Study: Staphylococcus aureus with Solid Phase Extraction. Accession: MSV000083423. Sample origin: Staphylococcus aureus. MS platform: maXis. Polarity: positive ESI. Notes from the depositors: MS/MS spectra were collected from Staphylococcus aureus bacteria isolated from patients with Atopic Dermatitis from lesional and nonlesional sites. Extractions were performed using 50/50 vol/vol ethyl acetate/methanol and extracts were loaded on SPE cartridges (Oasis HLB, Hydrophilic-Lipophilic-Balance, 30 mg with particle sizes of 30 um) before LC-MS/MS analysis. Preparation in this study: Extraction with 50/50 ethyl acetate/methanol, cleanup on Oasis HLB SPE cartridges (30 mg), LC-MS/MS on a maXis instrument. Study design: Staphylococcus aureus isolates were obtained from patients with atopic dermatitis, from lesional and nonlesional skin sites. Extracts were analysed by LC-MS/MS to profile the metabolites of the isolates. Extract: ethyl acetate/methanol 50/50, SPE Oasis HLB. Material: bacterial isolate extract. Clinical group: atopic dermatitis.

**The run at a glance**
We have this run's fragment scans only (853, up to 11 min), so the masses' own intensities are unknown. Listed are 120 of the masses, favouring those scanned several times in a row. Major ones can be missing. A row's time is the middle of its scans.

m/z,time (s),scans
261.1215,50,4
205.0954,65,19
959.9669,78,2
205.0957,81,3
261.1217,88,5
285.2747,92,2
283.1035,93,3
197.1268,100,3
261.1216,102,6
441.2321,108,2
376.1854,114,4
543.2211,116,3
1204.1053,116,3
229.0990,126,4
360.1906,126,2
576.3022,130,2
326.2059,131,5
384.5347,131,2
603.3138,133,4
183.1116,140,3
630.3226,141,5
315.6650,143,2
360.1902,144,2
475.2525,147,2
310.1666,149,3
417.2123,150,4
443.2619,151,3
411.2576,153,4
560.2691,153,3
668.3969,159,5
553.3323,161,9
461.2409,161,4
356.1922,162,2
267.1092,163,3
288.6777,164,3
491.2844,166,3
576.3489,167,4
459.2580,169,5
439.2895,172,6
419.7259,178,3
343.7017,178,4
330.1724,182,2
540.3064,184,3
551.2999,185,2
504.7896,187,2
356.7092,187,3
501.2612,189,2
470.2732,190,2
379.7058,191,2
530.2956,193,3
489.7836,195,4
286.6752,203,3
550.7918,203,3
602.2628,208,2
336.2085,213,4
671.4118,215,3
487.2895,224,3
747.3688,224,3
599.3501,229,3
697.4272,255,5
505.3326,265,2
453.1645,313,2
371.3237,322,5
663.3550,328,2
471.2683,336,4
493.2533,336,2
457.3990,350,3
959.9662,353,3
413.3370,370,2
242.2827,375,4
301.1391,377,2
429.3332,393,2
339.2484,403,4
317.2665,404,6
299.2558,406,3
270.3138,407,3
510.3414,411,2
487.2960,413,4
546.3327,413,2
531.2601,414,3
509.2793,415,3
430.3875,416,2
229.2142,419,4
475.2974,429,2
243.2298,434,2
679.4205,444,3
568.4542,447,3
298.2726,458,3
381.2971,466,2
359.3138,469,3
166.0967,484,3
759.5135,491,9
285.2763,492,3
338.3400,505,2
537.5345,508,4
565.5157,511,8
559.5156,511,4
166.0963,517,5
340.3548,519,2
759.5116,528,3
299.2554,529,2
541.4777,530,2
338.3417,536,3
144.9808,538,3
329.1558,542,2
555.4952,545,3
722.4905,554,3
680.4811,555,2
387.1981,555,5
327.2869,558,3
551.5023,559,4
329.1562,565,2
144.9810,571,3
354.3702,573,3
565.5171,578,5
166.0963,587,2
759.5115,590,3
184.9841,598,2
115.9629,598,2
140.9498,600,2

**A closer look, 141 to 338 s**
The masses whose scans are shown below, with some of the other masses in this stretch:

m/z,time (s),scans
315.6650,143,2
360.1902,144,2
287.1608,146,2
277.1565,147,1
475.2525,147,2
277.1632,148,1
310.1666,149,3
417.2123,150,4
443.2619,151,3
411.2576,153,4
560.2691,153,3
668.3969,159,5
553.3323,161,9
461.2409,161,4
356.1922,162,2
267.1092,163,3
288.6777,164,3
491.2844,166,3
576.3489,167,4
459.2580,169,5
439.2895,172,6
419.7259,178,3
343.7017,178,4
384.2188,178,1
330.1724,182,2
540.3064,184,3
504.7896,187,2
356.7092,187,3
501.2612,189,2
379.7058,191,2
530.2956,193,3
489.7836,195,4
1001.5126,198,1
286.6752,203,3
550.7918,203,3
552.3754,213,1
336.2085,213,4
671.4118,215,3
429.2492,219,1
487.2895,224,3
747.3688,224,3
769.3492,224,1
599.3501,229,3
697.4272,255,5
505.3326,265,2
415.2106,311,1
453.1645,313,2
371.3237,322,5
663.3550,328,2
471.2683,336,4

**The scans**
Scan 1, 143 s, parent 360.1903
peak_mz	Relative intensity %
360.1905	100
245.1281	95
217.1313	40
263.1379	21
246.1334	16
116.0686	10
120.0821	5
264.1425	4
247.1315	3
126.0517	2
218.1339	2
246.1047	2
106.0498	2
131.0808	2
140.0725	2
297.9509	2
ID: Tentatively Pro-Phe-Pro, O=C(NC(Cc1ccccc1)C(=O)N1CCCC1C(=O)O)C1CCCN1 or a related isomer (C19H25N3O4, [M+H]+). Likely class: Polypeptides.
Peak formulas, by exact mass: 360.1905 precursor; 263.1379 C14H19N2O3+; 245.1281 C14H17N2O2+; 217.1313 C13H17N2O+; 120.0821 C8H10N+; 116.0686 C5H10NO2+

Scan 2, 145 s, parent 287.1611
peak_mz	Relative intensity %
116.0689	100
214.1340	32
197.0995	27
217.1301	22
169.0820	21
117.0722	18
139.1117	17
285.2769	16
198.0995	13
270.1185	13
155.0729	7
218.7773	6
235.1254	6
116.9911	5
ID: Best ion formula, uncertain: C13H23N2O5+. This scan alone may not settle the call.
Peak formulas, by exact mass: 235.1254 C9H19N2O5+; 169.0820 C4H13N2O5+; 139.1117 C9H15O+; 116.9911 C2HN2O4+; 116.0689 C5H10NO2+

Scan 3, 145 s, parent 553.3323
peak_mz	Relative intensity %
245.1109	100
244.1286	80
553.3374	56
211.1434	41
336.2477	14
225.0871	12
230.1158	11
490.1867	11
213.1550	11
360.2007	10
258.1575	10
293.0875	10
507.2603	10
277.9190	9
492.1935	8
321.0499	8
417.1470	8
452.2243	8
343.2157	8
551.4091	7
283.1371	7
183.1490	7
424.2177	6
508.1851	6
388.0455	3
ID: Best ion formula, uncertain: C26H45N6O7+. This scan alone may not settle the call.
Ranked candidates for C26H44N6O7 [M+H]+: CC(C)CC(N)C(=O)N1CCCC1C(=O)NC(C(=O)N1CCCC1C(=O)NC(CCC(N)=O)C(=O)O)C(C)C 24%; other 76%
Peak formulas, by exact mass: 553.3374 precursor; 336.2477 C15H34N3O5+; 293.0875 C12H13N4O5+; 244.1286 C10H18N3O4+; 230.1158 C14H16NO2+; 211.1434 C11H19N2O2+; 183.1490 C10H19N2O+

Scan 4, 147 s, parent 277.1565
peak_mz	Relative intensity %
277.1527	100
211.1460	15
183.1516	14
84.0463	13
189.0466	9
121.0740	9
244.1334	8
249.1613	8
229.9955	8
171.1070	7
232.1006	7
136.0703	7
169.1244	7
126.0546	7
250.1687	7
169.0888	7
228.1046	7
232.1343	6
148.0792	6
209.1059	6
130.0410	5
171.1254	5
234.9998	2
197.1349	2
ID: Precursor loses CO to 249.1613, CH3NO to 232.1343, C2H7N to 232.1006. No confident formula. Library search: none.

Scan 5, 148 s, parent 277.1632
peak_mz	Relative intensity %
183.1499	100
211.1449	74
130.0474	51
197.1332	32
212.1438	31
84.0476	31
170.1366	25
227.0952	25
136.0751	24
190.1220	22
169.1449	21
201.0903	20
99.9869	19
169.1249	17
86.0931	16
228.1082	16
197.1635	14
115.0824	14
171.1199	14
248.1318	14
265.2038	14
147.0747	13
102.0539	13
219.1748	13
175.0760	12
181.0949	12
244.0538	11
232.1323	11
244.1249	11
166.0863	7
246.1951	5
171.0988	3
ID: Fragments with one fitting formula: 102.0539 C4H8NO2+. No confident formula. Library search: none.

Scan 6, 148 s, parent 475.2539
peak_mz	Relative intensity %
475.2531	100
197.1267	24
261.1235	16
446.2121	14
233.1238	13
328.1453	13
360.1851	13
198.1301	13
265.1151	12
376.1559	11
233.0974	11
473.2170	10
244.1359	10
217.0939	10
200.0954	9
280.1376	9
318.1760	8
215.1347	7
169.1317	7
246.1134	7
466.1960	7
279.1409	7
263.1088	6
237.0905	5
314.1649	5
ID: Ion C24H35N4O6+, likely [M+H]+ of C24H34N4O6; structure open. Likely class: Polypeptides. This scan alone may not settle the call.
Ranked candidates for C24H34N4O6 [M+H]+: CC(C)C(N)C(=O)N1CCCC1C(=O)NC(Cc1ccc(O)cc1)C(=O)N1CCCC1C(=O)O (in silico) 17%; other 83%
Peak formulas, by exact mass: 475.2531 precursor; 314.1649 C21H20N3+; 246.1134 C14H16NO3+; 237.0905 C16H13O2+; 233.1238 C8H17N4O4+; 233.0974 C17H13O+; 197.1267 C10H17N2O2+; 169.1317 C9H17N2O+

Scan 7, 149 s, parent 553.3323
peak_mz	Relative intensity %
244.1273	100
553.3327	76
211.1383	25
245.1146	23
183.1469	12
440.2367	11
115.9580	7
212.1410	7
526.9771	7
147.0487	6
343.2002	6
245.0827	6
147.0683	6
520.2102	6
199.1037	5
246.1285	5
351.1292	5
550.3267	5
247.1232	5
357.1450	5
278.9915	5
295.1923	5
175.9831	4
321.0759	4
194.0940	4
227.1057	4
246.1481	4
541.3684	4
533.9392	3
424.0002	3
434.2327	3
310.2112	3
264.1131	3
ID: Best ion formula, uncertain: C26H45N6O7+. This scan alone may not settle the call.
Ranked candidates for C26H44N6O7 [M+H]+: CC(C)CC(N)C(=O)N1CCCC1C(=O)NC(C(=O)N1CCCC1C(=O)NC(CCC(N)=O)C(=O)O)C(C)C 27%; other 73%
Peak formulas, by exact mass: 553.3327 precursor; 440.2367 C21H34N3O7+; 351.1292 C15H19N4O6+; 247.1232 C17H15N2+; 246.1285 C18H16N+; 244.1273 C10H18N3O4+; 211.1383 C6H19N4O4+; 199.1037 C4H15N4O5+; 175.9831 C4H2NO7+

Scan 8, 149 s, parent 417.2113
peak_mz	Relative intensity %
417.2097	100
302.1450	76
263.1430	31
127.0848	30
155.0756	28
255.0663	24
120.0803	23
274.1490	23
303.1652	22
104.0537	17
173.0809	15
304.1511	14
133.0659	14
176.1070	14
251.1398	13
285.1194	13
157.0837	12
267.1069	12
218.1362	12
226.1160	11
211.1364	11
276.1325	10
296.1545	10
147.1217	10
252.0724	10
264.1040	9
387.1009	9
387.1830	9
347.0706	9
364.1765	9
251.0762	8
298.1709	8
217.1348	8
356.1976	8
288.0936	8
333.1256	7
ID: Ion C21H29N4O5+, likely [M+H]+ of C21H28N4O5; structure open. Likely class: Polypeptides. This scan alone may not settle the call.
Ranked candidates for C21H28N4O5 [M+H]+: NCC(=O)N1CCCC1C(=O)NC(Cc1ccccc1)C(=O)N1CCCC1C(=O)O (in silico) 14%; other 86%
Peak formulas, by exact mass: 417.2097 precursor; 356.1976 C20H26N3O3+; 303.1652 C12H23N4O5+; 288.0936 C14H14N3O4+; 276.1325 C14H18N3O3+; 267.1069 C11H15N4O4+; 263.1430 C19H19O+; 255.0663 C15H11O4+; 251.0762 C10H11N4O4+; 226.1160 C10H16N3O3+; 217.1348 C13H17N2O+; 176.1070 C11H14NO+; 147.1217 C5H15N4O+; 133.0659 C9H9O+; 127.0848 C6H11N2O+; 120.0803 C8H10N+

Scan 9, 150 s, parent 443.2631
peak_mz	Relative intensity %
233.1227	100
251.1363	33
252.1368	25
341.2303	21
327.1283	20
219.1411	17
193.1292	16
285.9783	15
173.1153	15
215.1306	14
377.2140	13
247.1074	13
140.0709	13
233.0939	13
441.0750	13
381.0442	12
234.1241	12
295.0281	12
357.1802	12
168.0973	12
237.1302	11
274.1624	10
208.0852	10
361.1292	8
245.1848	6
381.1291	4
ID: Ion formula C22H36N4NaO4+; adduct and structure open. This scan alone may not settle the call.
Peak formulas, by exact mass: 327.1283 C16H20N2NaO4+; 252.1368 C15H19NNaO+; 247.1074 C13H15N2O3+; 237.1302 C9H18N4NaO2+; 140.0709 C7H10NO2+

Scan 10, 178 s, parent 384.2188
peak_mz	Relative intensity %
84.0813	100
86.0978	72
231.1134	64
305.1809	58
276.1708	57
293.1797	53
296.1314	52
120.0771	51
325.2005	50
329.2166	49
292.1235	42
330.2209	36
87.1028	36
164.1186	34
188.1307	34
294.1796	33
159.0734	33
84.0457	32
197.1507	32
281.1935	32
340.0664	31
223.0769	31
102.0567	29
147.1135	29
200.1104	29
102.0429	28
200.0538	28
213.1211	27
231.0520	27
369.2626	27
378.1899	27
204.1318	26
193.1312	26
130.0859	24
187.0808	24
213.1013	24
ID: Fragments with one fitting formula: 86.0978 C5H12N+, 84.0813 C5H10N+, 84.0457 C4H6NO+. No confident formula. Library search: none.

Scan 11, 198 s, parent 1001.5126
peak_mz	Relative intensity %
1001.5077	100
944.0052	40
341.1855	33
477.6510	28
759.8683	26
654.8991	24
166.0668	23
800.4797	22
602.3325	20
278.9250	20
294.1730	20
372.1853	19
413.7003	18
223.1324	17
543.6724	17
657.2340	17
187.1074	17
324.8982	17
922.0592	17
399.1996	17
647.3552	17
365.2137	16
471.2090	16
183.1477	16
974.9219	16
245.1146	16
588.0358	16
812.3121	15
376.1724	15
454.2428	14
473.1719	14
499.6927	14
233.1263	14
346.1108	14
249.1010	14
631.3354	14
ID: Best ion formula, uncertain: C50H69N10O12+. This scan alone may not settle the call.
Ranked candidates for C50H68N10O12 [M+H]+: CCC(C)C(NC(=O)C1CCCN1C(=O)CNC(=O)C1CCCN1C(=O)C(Cc1ccccc1)NC(=O)C1CCCN1C(=O)C(N)Cc1ccc(O)cc1)C(=O)N1CCCC1C(=O)NC(CC(N)=O)C(=O)O 22%; other 78%
Peak formulas, by exact mass: 1001.5077 precursor; 812.3121 C42H46N5O12+; 249.1010 C16H13N2O+; 223.1324 C13H19O3+; 187.1074 C8H15N2O3+; 183.1477 C10H19N2O+

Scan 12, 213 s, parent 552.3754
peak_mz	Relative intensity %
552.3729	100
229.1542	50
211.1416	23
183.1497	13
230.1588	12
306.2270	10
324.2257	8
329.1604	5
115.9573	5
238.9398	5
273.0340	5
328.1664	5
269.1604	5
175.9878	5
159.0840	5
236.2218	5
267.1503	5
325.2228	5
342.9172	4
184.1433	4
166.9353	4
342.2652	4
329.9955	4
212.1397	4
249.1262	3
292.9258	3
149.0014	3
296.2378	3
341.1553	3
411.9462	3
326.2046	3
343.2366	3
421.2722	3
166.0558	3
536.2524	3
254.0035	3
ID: Best ion formula, uncertain: C28H50N5O6+.
Ranked candidates for C28H49N5O6 [M+H]+: CCC(C)C(N)C(=O)N1CCCC1C(=O)NC(C(=O)N1CCCC1C(=O)NC(C(=O)O)C(C)CC)C(C)CC (in silico) 18%; other 82%
Peak formulas, by exact mass: 552.3729 precursor; 325.2228 C16H29N4O3+; 296.2378 C21H30N+; 269.1604 C12H21N4O3+; 267.1503 C17H19N2O+; 249.1262 C18H17O+; 229.1542 C11H21N2O3+; 212.1397 C10H18N3O2+; 184.1433 C9H18N3O+; 183.1497 C10H19N2O+

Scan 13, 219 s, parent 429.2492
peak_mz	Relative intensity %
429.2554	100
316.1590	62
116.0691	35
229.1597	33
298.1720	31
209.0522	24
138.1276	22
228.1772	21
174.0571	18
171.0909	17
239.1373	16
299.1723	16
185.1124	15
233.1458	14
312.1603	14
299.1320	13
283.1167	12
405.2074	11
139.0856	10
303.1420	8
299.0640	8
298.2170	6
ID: Fragments with one fitting formula: 138.1276 C9H16N+, 116.0691 C5H10NO2+. No confident formula. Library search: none.

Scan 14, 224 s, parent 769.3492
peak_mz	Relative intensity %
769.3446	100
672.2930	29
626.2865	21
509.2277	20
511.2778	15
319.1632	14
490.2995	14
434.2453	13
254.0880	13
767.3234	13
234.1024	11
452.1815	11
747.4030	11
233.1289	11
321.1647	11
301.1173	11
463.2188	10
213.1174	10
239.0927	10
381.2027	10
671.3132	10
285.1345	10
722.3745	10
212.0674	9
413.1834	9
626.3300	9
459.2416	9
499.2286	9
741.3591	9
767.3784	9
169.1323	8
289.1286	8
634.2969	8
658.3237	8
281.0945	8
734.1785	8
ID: Ion C39H50N6NaO9+, likely [M+Na]+ of C39H50N6O9; structure open. Likely class: Polypeptides. This ion alone may not settle the call.
Peak formulas, by exact mass: 769.3446 precursor; 741.3591 C38H50N6NaO8+; 234.1024 C15H12N3+; 213.1174 C5H17N4O5+

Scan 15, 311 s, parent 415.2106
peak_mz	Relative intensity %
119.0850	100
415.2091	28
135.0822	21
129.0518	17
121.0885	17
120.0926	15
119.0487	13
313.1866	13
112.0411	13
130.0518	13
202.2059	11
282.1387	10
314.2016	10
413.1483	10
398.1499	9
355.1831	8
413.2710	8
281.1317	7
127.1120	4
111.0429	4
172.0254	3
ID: Ion C24H31O6+, likely [M+H]+ of C24H30O6; structure open.
Peak formulas, by exact mass: 415.2091 precursor; 281.1317 C22H17+; 127.1120 C8H15O+; 119.0850 C9H11+; 119.0487 C8H7O+

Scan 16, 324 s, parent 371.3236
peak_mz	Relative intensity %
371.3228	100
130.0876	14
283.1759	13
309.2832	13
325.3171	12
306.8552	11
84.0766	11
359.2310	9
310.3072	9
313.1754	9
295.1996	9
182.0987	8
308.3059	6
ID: Best ion formula, uncertain: C21H43N2O3+. This scan alone may not settle the call.

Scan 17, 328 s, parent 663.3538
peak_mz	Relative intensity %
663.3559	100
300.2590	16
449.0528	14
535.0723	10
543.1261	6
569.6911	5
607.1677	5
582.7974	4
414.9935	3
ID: Ion formula C30H56NaO14+; adduct and structure open. This ion alone may not settle the call.

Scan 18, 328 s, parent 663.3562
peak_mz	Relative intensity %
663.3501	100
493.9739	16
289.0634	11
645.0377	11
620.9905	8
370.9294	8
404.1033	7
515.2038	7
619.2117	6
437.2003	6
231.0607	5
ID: Ion formula C30H56NaO14+; adduct and structure open. This ion alone may not settle the call.

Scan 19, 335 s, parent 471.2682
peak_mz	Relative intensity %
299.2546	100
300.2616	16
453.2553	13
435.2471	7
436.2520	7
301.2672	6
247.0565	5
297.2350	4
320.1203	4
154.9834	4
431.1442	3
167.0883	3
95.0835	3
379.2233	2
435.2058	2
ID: A weak lead: LPG 15:0, C21H43O9P, [M+H]+.
Peak formulas, by exact mass: 453.2553 C21H42O8P+; 435.2471 C21H40O7P+; 299.2546 C18H35O3+

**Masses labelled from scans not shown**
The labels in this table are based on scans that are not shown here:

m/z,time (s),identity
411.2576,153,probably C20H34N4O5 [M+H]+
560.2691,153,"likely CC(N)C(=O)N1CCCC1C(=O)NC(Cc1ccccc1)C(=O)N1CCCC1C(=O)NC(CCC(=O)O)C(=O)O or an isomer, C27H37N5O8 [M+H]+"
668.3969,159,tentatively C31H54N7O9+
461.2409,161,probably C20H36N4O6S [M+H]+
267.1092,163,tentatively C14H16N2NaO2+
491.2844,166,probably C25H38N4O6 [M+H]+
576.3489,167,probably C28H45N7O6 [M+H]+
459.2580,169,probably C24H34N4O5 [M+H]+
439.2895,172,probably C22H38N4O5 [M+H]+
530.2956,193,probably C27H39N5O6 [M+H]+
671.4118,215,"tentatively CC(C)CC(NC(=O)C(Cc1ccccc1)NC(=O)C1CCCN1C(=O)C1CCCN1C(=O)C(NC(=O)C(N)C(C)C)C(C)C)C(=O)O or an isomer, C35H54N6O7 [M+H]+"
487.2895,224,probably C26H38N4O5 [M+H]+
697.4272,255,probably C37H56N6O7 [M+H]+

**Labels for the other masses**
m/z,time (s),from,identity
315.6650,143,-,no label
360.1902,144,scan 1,"tentatively Pro-Phe-Pro or an isomer, C19H25N3O4 [M+H]+"
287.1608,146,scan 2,tentatively C13H23N2O5+
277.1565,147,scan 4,no label
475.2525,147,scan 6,probably C24H34N4O6 [M+H]+
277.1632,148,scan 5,no label
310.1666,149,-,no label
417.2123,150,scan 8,probably C21H28N4O5 [M+H]+
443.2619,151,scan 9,probably C22H36N4NaO4+
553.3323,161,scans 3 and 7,tentatively C26H45N6O7+
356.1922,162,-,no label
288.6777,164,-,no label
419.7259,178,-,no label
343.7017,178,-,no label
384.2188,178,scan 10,no label
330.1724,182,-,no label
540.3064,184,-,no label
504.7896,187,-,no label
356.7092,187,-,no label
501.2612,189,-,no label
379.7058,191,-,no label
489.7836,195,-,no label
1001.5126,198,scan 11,tentatively C50H69N10O12+
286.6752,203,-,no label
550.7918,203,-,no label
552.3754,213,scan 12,tentatively C28H50N5O6+
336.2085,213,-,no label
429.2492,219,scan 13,no label
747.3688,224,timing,probably [M+H]+ of the molecule that gives 769.3492 (C39H50N6O9)
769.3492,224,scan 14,probably C39H50N6O9 [M+Na]+
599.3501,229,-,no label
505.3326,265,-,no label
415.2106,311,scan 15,probably C24H30O6 [M+H]+
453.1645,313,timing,probably [M+K]+ of the molecule that gives 415.2106 (C24H30O6)
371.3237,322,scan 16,tentatively C21H43N2O3+
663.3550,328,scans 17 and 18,probably C30H56NaO14+
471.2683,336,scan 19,"tentatively LPG 15:0, C21H43O9P [M+H]+"

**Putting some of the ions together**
- At 224 s, 2 masses probably come from one molecule, C39H50N6O9: 769.3492 [M+Na]+ and 747.3688 [M+H]+.
- At 311 s, 2 masses probably come from one molecule, C24H30O6: 415.2106 [M+H]+ and 453.1645 [M+K]+.